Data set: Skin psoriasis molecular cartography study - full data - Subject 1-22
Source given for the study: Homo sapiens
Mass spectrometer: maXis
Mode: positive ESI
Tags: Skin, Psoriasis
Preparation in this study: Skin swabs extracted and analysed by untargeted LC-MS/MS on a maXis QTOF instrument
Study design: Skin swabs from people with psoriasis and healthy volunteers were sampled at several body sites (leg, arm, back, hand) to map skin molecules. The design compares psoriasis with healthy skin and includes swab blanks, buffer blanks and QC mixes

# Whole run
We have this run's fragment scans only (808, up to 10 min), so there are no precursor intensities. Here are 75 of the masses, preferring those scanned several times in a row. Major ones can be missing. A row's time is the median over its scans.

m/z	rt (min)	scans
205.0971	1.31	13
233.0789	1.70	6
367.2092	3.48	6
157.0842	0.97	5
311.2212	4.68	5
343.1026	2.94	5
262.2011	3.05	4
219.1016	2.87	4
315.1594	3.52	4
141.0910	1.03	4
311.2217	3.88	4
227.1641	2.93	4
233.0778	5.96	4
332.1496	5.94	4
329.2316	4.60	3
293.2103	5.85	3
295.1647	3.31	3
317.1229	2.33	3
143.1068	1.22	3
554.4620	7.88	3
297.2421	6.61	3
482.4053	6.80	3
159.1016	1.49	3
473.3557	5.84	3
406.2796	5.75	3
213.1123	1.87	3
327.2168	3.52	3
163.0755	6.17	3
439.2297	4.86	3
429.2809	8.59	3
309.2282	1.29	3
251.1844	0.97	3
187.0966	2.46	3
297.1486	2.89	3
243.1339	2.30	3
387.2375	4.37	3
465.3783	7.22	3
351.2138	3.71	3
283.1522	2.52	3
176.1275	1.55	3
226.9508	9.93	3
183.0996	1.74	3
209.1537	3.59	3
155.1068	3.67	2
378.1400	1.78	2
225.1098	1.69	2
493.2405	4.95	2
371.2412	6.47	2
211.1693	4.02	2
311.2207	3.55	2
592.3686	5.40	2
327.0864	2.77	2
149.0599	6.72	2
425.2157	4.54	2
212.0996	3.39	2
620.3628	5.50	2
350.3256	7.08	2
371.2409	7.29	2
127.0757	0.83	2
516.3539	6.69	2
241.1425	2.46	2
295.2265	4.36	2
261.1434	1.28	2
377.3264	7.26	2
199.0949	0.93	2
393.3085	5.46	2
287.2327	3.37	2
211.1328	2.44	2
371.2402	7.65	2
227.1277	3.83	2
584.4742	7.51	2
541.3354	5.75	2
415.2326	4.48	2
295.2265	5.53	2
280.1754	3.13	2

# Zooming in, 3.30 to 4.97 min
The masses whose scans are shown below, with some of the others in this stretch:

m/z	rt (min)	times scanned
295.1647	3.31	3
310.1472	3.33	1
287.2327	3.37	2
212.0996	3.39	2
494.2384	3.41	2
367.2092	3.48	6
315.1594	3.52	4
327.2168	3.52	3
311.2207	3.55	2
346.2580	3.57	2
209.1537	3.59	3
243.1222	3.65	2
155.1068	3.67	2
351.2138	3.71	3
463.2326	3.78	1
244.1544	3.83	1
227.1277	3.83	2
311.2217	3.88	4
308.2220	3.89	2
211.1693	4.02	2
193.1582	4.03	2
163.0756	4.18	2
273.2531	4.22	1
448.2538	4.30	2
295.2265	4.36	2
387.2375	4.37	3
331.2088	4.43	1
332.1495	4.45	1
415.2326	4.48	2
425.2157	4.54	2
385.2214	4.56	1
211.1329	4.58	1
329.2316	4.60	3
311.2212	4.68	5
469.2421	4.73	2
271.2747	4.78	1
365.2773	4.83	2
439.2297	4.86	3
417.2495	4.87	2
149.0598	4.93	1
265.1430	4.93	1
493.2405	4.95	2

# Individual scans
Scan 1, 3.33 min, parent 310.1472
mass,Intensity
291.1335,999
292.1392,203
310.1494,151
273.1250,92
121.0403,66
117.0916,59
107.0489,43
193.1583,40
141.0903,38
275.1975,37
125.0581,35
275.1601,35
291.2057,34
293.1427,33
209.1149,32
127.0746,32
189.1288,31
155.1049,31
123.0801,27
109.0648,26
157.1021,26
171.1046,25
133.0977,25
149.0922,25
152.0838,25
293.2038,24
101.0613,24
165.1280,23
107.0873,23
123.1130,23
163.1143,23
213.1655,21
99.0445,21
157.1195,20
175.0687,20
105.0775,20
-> Ion C15H21N2O5+, likely [M+H]+ of C15H20N2O5; structure open. The selected precursor is its M+1 isotope peak. (p = 0.73)

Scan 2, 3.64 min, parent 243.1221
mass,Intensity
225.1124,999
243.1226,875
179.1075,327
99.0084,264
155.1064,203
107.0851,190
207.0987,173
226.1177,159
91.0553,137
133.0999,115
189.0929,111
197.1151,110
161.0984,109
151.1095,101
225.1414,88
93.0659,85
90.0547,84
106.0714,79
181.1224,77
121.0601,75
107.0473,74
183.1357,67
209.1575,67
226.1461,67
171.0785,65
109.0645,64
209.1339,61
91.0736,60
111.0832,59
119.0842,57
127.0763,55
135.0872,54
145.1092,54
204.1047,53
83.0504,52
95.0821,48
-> Composition C12H19O5+; not identified further. (p = 0.99).
Assigned peaks:
- 91.0553: C7H7+
- 99.0084: C4H3O3+
- 107.0851: C8H11+
- 109.0645: C7H9O+
- 119.0842: C9H11+
- 127.0763: C7H11O2+
- 133.0999: C10H13+
- 155.1064: C9H15O2+
- 179.1075: C11H15O2+
- 181.1224: C11H17O2+
- 225.1124: C12H17O4+
- 243.1226: precursor

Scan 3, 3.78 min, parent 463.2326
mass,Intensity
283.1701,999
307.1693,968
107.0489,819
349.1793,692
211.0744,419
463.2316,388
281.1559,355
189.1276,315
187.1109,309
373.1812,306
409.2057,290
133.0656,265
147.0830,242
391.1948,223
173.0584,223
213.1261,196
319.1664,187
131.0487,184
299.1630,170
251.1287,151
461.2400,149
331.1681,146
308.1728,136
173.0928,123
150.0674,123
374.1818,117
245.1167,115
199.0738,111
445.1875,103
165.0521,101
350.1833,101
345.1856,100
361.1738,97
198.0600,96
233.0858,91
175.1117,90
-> Ion C25H35O8+, likely [M+H]+ of C25H34O8; structure open. (p = 0.94).
Candidates for C25H34O8 [M+H]+, with the chance of each:
- OCC1OC(OC(CCCCc2ccc(O)cc2)CCc2ccc(O)cc2)C(O)C(O)C1O 10%
- none of these 90%
Assigned peaks:
- 107.0489: C7H7O+
- 131.0487: C9H7O+
- 133.0656: C9H9O+
- 150.0674: C9H10O2+•
- 173.0584: C11H9O2+
- 175.1117: C12H15O+
- 187.1109: C13H15O+
- 189.1276: C13H17O+
- 199.0738: C13H11O2+
- 211.0744: C14H11O2+
- 213.1261: C15H17O+
- 245.1167: C15H17O3+
- 251.1287: C14H19O4+
- 283.1701: C19H23O2+
- 299.1630: C19H23O3+
- 331.1681: C23H23O2+
- 345.1856: C24H25O2+
- 349.1793: C23H25O3+
- 373.1812: C25H25O3+
- 463.2316: precursor

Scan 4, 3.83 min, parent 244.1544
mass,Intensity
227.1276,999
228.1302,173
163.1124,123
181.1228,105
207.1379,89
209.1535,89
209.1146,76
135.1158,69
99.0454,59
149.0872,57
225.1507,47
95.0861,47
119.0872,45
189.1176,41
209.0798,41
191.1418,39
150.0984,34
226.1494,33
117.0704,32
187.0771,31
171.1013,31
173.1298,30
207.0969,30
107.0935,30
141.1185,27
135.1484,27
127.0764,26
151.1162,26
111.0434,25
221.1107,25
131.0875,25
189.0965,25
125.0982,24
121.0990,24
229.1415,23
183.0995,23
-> Composition C12H22NO4+; not identified further. (p = 0.98).
Assigned peaks:
- 95.0861: C7H11+
- 135.1158: C10H15+
- 163.1124: C11H15O+
- 181.1228: C11H17O2+
- 227.1276: C12H19O4+

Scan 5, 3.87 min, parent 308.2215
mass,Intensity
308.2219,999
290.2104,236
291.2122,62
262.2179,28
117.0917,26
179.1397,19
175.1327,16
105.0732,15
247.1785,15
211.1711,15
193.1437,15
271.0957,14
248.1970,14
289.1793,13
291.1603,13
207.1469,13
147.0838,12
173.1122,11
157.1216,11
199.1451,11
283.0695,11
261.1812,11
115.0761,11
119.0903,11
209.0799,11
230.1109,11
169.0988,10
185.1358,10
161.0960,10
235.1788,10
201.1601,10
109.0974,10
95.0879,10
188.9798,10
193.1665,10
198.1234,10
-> Ion C18H30NO3+, likely [M+H]+ of C18H29NO3; structure open. (p = 0.93).
Candidates for C18H29NO3 [M+H]+, with the chance of each:
- O=C(O)CC1(CN2CC3(CCCCC3)CC2=O)CCCCC1 38%
- none of these 62%
Assigned peaks:
- 115.0761: C6H11O2+
- 117.0917: C6H13O2+
- 157.1216: C9H17O2+
- 161.0960: C11H13O+
- 175.1327: C9H19O3+
- 262.2179: C17H28NO+
- 290.2104: C18H28NO2+
- 308.2219: precursor

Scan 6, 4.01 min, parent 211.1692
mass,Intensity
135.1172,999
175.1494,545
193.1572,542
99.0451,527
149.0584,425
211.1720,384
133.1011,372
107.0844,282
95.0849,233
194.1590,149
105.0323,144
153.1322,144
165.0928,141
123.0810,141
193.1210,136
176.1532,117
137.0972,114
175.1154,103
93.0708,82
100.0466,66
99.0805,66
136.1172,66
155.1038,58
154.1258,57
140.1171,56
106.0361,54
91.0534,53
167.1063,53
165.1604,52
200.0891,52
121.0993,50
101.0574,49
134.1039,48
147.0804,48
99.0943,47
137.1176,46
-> Composition C13H23O2+; not identified further. (p = 0.99).
Assigned peaks:
- 91.0534: C7H7+
- 93.0708: C7H9+
- 95.0849: C7H11+
- 99.0451: C5H7O2+
- 99.0805: C6H11O+
- 107.0844: C8H11+
- 123.0810: C8H11O+
- 133.1011: C10H13+
- 135.1172: C10H15+
- 137.0972: C9H13O+
- 167.1063: C10H15O2+
- 175.1494: C13H19+
- 193.1572: C13H21O+

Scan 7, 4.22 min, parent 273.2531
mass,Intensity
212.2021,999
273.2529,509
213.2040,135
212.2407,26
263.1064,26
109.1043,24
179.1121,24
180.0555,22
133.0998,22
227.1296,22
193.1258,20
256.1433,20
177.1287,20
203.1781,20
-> Composition C15H33N2O2+; not identified further. (p = 0.90).
Assigned peaks:
- 212.2021: C13H26NO+
- 273.2529: precursor

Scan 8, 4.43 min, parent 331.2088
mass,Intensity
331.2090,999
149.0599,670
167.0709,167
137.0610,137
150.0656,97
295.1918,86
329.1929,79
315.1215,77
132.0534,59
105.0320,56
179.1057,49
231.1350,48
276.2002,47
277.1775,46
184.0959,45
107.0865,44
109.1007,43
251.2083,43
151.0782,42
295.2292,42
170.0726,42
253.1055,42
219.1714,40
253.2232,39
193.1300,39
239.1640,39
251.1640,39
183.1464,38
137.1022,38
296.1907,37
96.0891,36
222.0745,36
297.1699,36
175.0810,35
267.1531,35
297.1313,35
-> Low-mass fragments fit 109.1007 C8H13+, 107.0865 C8H11+. Formula: undetermined. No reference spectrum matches.

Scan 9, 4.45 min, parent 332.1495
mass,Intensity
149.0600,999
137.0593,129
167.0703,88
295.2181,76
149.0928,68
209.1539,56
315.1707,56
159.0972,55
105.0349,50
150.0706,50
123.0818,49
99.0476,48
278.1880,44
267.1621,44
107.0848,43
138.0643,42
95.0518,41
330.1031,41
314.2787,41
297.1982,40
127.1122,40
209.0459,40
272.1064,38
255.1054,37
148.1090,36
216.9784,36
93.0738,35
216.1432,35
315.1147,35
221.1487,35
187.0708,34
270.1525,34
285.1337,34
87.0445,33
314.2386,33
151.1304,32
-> Composition C18H22NO5+; not identified further. (p = 0.97).
Assigned peaks:
- 107.0848: C8H11+
- 137.0593: C8H9O2+
- 149.0600: C9H9O2+
- 167.0703: C9H11O3+

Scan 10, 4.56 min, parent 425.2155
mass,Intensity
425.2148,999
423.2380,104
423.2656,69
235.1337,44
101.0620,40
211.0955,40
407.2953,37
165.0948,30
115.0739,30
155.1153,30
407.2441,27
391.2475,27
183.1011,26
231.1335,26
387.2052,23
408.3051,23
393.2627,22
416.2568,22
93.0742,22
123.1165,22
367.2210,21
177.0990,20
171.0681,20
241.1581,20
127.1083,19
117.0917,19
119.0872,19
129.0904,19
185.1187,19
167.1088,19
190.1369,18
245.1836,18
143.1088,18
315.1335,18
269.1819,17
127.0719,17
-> Tentative composition C22H33O8+. Another ion of the same compound would help confirm this.

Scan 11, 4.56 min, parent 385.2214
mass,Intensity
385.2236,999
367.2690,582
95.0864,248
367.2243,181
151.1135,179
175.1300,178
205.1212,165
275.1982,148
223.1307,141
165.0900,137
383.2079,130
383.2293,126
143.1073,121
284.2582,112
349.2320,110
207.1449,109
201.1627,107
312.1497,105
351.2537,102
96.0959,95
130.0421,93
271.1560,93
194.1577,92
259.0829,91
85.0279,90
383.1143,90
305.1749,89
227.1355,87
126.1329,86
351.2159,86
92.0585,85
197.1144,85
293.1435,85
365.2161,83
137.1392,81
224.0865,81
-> Tentative composition C20H33O7+. This scan alone may not settle the call.

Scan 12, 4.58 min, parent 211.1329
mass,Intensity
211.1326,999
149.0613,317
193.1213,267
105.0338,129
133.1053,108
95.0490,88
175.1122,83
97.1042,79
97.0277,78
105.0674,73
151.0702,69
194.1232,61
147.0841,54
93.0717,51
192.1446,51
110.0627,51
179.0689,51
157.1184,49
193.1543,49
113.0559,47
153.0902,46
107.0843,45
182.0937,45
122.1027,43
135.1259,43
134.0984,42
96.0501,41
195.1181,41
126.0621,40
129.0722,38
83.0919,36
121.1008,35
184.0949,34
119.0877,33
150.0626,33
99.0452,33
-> Composition C12H19O3+; not identified further.

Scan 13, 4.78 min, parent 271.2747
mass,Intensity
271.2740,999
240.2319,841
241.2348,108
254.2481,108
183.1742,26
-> Ion C16H35N2O+, likely [M+H]+ of C16H34N2O; structure open. (p = 1.00).
Assigned peaks:
- 240.2319: C15H30NO+
- 254.2481: C16H32NO+
- 271.2740: precursor

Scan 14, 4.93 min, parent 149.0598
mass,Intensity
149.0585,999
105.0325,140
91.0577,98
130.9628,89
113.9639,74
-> Ion C9H9O2+, likely [M+H]+ of C9H8O2; structure open.

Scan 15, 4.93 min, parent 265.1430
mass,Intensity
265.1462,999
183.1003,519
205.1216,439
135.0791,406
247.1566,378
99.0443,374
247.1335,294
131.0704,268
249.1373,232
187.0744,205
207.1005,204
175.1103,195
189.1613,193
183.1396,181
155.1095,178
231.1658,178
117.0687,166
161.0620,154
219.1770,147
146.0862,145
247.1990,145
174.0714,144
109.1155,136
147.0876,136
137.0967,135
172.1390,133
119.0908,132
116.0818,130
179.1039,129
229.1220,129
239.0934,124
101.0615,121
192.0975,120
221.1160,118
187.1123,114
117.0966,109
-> Neutral losses: H2O to 247.1335, 2 H2O to 229.1220, C2H4O2 to 205.1216. Low-mass fragments fit 137.0967 C9H13O+. Formula: undetermined. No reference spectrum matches.

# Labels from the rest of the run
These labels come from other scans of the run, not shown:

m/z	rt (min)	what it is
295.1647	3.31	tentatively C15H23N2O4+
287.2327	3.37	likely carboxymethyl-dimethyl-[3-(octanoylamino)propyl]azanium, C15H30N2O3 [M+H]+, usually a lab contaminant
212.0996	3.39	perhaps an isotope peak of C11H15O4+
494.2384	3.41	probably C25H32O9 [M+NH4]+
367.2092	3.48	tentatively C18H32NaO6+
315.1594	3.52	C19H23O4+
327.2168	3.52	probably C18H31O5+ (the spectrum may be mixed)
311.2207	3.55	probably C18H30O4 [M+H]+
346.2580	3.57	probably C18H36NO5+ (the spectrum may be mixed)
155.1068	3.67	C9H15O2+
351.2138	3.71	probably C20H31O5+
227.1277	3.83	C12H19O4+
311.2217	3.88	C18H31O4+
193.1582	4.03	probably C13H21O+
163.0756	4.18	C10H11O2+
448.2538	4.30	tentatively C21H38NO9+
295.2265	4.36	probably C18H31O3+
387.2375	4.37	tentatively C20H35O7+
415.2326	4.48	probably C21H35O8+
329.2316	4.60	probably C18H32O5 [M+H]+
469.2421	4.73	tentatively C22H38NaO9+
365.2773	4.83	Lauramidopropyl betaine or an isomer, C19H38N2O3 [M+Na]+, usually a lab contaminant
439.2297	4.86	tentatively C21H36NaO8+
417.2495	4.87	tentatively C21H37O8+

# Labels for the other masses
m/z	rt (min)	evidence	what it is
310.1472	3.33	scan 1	perhaps an isotope peak of C15H21N2O5+
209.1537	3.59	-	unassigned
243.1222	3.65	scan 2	C12H19O5+
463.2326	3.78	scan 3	probably C25H34O8 [M+H]+
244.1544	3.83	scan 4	C12H22NO4+
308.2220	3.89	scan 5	probably C18H29NO3 [M+H]+
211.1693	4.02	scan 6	C13H23O2+
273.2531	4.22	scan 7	C15H33N2O2+
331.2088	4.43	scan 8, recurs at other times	unassigned (perhaps background, or a peak's tail)
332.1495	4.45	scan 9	C18H22NO5+
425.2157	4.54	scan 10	tentatively C22H33O8+
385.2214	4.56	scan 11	tentatively C20H33O7+
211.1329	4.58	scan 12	probably C12H19O3+
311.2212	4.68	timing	probably [M+H-H2O]+ of the molecule that gives 329.2316 (C18H32O5)
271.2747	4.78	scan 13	probably C16H34N2O [M+H]+
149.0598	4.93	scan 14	probably C9H8O2 [M+H]+
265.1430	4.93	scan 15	unassigned
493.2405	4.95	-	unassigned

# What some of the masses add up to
- At 4.60 min, 2 masses probably come from one molecule, C18H32O5: 329.2316 [M+H]+ and 311.2212 [M+H-H2O]+.